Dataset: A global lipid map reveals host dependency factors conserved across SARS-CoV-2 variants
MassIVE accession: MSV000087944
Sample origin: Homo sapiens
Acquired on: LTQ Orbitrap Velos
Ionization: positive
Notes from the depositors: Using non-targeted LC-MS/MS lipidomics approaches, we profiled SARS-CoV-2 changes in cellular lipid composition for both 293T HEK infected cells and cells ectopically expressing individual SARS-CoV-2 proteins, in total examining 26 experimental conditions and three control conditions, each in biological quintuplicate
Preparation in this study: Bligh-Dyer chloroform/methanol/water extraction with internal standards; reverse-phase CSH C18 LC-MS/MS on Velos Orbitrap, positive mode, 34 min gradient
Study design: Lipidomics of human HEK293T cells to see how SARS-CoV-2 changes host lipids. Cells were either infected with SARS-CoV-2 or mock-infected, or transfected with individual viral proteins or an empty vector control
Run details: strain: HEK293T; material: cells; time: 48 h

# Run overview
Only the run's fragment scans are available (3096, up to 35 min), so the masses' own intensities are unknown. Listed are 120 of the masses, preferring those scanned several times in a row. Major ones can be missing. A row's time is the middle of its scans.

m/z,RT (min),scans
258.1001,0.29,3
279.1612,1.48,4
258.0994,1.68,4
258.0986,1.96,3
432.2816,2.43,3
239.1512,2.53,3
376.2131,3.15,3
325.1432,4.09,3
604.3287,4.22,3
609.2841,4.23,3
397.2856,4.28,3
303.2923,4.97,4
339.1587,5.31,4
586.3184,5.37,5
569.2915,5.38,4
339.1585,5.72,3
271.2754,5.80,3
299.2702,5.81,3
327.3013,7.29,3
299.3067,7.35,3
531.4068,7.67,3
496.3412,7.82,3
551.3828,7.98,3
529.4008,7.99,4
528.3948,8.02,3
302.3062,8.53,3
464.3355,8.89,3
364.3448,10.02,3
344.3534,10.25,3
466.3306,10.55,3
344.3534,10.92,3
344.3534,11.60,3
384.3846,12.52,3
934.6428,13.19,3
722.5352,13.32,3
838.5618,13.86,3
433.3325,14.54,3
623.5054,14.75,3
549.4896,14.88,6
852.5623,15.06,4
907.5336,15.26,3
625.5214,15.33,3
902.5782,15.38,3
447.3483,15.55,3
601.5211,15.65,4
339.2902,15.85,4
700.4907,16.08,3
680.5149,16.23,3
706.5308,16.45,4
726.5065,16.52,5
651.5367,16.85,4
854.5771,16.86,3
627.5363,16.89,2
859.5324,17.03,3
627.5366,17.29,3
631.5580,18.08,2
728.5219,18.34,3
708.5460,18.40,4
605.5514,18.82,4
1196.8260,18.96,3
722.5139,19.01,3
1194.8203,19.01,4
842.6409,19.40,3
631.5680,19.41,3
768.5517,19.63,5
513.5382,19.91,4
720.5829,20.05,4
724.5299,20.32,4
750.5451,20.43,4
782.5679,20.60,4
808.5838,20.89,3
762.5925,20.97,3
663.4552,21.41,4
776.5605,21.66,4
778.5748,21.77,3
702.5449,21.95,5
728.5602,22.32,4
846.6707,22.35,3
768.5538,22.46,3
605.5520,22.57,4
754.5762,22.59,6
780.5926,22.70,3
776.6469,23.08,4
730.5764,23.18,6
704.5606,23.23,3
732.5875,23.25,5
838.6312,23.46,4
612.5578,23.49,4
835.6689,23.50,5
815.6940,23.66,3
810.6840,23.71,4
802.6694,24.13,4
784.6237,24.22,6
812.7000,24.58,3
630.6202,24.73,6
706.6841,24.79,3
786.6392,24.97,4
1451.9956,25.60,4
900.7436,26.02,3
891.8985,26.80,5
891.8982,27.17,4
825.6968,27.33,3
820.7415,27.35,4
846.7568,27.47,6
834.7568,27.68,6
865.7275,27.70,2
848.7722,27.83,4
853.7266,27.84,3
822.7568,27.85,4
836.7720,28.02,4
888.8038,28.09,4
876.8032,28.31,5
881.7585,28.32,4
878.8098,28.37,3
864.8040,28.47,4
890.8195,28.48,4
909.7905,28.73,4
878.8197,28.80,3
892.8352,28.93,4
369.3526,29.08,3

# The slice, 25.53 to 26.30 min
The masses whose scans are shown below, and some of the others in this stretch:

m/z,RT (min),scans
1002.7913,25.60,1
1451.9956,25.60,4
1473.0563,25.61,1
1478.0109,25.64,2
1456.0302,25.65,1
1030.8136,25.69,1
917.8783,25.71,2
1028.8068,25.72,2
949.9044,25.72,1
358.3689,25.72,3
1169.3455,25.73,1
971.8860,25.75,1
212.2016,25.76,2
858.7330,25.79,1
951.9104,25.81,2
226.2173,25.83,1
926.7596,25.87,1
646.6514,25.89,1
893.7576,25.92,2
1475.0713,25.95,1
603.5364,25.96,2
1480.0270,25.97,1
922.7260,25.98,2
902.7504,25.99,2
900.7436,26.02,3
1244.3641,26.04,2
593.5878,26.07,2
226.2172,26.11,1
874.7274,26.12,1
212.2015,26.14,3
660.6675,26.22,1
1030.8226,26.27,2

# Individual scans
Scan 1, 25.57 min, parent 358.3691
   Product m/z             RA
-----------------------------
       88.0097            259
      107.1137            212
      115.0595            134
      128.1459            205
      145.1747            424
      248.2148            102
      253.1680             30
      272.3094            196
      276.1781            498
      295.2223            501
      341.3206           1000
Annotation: Tentative composition C22H48NO2+.

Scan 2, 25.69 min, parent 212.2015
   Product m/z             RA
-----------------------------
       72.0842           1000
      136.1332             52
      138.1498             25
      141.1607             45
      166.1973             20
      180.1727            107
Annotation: Tentative composition C13H26NO+. Much of the strong signal is not assigned to this ion.

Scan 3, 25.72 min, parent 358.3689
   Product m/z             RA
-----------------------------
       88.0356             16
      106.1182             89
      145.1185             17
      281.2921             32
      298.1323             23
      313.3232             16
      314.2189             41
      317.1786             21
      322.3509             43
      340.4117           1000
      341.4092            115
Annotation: Tentative composition C22H48NO2+.

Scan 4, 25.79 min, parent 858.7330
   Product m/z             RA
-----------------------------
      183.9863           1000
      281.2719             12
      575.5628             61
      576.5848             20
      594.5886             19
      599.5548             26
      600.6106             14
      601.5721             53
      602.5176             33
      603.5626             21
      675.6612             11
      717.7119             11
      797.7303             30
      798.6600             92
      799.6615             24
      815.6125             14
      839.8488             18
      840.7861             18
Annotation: Tentative composition C50H101NO7P+. A better scan would help confirm this.

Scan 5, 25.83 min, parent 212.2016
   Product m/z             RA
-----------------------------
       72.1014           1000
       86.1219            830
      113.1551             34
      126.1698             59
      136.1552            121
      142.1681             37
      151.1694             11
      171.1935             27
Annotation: Tentative composition C13H26NO+. Much of the strong signal is not assigned to this ion.

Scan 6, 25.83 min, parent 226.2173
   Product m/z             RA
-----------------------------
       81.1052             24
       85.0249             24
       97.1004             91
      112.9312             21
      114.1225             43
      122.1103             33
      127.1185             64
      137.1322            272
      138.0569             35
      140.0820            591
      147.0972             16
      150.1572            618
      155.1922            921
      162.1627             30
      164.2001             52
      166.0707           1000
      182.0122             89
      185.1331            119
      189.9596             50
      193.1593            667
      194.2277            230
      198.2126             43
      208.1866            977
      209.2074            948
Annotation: Tentative composition C14H28NO+. A better scan would help confirm this. Much of the strong signal is not assigned to this ion.

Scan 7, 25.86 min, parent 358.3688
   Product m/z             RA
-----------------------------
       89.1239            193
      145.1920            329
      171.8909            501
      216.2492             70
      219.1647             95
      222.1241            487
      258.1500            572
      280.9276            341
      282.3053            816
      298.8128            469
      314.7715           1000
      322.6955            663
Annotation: Tentative composition C22H48NO2+.

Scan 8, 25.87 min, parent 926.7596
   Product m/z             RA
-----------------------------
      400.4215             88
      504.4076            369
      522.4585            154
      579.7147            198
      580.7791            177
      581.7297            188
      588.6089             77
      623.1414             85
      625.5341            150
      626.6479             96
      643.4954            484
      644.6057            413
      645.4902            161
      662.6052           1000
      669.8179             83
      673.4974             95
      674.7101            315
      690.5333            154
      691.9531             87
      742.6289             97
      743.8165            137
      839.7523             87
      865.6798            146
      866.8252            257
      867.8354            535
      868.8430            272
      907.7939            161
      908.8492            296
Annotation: Tentative composition C54H105NO8P+. This ion alone may not settle the call.

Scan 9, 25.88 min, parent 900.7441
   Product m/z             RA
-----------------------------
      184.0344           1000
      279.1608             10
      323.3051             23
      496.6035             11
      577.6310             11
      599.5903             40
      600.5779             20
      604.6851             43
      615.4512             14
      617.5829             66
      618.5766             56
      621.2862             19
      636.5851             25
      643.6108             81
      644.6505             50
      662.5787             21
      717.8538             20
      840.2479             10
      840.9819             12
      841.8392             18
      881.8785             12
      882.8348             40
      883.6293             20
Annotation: Tentative composition C52H103NO8P+. A better scan would help confirm this.

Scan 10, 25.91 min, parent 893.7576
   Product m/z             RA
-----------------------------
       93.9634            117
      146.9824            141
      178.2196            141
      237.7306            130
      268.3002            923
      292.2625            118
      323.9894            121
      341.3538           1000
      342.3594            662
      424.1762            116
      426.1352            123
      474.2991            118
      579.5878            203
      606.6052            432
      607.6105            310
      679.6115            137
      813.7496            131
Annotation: Tentative composition C53H101N2O8+. This ion alone may not settle the call.

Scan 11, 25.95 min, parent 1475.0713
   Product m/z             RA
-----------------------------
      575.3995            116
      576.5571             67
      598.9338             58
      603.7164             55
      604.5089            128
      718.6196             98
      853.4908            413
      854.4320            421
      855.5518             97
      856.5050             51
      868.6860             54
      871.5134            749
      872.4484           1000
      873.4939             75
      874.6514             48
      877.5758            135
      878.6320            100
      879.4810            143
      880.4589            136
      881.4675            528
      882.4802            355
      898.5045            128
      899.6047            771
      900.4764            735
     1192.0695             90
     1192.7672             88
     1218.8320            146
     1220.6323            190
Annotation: Tentative composition C81H154NO17P2+. A better scan would help confirm this. Much of the strong signal is not assigned to this ion.

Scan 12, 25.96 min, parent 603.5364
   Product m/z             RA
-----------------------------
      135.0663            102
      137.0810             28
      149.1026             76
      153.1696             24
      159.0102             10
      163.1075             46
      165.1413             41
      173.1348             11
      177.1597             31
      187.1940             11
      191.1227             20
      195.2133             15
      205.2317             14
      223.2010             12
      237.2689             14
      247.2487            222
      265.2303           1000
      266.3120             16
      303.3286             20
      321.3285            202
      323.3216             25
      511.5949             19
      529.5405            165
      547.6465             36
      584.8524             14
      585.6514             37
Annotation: Tentative composition C39H71O4+. Much of the strong signal is not assigned to this ion.

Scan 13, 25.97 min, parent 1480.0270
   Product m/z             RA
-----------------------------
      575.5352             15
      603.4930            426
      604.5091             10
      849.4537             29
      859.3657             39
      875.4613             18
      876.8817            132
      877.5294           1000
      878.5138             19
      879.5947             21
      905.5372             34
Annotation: Tentative composition C81H150NaO17P2+. A better scan would help confirm this. Much of the strong signal is not assigned to this ion.

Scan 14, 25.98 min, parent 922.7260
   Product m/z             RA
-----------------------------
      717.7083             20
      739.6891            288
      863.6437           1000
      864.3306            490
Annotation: Tentative composition C52H102NNaO8P+. This ion alone may not settle the call.

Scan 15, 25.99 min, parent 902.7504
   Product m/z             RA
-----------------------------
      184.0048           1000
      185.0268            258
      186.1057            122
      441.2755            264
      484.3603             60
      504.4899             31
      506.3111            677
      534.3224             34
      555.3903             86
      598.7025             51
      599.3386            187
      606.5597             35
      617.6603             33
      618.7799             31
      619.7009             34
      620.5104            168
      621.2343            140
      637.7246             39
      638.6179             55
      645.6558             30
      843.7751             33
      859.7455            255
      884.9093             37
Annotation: Losses from the precursor: HNCO to 859.7455. Tentative composition C52H103NO8P+. What was isolated is the M+2 isotope of that ion.

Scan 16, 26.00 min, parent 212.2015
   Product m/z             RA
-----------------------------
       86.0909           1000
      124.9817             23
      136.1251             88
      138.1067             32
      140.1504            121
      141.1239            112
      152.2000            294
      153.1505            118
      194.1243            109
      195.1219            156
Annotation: Tentative composition C13H26NO+. Much of the strong signal is not assigned to this ion.

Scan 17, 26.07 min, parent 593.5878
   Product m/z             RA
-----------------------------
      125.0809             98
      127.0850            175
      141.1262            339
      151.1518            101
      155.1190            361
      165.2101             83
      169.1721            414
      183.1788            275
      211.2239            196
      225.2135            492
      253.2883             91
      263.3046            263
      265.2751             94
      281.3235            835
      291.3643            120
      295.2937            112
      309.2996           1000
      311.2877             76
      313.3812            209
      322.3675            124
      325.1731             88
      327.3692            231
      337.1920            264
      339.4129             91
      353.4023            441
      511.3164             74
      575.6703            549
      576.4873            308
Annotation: Tentative composition C39H77O3+. This ion alone may not settle the call. Much of the strong signal is not assigned to this ion.

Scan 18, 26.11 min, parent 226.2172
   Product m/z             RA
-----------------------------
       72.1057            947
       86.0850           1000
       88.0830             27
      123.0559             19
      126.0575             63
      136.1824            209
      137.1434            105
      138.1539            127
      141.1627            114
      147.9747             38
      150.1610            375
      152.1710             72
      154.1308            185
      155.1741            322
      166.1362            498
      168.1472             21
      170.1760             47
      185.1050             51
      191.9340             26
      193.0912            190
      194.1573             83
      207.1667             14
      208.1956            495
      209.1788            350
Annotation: Tentative composition C14H28NO+. A better scan would help confirm this. Much of the strong signal is not assigned to this ion.

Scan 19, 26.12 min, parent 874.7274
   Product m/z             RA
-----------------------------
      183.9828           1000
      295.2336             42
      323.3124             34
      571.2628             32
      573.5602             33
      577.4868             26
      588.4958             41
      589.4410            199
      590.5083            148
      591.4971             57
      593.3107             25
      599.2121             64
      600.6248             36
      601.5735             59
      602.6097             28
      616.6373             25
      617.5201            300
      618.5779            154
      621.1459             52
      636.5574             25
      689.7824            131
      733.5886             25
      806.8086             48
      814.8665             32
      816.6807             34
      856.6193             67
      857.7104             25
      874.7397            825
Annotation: Tentative composition C50H101NO8P+. A better scan would help confirm this.

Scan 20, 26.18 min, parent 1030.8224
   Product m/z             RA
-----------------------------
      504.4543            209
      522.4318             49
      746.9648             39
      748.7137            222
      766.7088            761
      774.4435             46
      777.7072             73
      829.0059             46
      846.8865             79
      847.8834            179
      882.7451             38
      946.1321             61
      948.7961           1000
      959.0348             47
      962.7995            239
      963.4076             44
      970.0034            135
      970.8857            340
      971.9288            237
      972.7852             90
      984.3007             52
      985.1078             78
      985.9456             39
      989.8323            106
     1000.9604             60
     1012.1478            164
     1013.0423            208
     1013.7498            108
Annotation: Tentative composition C62H113NO8P+.

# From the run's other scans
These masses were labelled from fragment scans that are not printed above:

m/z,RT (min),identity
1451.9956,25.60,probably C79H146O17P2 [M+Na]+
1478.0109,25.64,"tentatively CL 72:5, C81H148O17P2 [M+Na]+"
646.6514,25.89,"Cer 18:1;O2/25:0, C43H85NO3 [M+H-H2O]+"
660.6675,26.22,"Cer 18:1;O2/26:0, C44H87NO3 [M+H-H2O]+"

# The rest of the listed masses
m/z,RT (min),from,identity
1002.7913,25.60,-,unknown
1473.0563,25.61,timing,probably [M+NH4]+ of the molecule that gives 1478.0109 (tentatively CL 72:5)
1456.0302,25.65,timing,probably [M+H]+ of the molecule that gives 1478.0109 (tentatively CL 72:5)
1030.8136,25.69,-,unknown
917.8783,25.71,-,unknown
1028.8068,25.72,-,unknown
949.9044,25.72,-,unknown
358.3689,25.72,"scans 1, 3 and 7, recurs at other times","tentatively C22H48NO2+ (perhaps background, or a peak's tail)"
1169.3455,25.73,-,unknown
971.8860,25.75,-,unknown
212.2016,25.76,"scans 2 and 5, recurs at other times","tentatively C13H26NO+ (the spectrum may be mixed) (perhaps background, or a peak's tail)"
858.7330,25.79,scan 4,tentatively C50H101NO7P+
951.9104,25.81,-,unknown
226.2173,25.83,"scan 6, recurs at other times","tentatively C14H28NO+ (the spectrum may be mixed) (perhaps background, or a peak's tail)"
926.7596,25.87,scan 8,tentatively C54H105NO8P+
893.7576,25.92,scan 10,tentatively C53H101N2O8+
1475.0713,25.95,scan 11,tentatively C81H154NO17P2+ (the spectrum may be mixed)
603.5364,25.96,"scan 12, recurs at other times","tentatively C39H71O4+ (the spectrum may be mixed) (perhaps background, or a peak's tail)"
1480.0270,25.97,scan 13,tentatively C81H150NaO17P2+ (the spectrum may be mixed)
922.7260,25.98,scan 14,tentatively C52H102NNaO8P+
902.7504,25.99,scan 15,perhaps an isotope peak of C52H103NO8P+
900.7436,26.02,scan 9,tentatively C52H103NO8P+
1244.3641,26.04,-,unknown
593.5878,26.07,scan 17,tentatively C39H77O3+ (the spectrum may be mixed)
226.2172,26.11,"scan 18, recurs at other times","tentatively C14H28NO+ (the spectrum may be mixed) (perhaps background, or a peak's tail)"
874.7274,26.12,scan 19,tentatively C50H101NO8P+
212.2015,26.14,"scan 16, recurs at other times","tentatively C13H26NO+ (the spectrum may be mixed) (perhaps background, or a peak's tail)"
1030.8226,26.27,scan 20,tentatively C62H113NO8P+

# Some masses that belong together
- At 25.64 min, 3 masses probably come from one molecule, tentatively CL 72:5 (C81H148O17P2): 1478.0109 [M+Na]+, 1456.0302 [M+H]+ and 1473.0563 [M+NH4]+.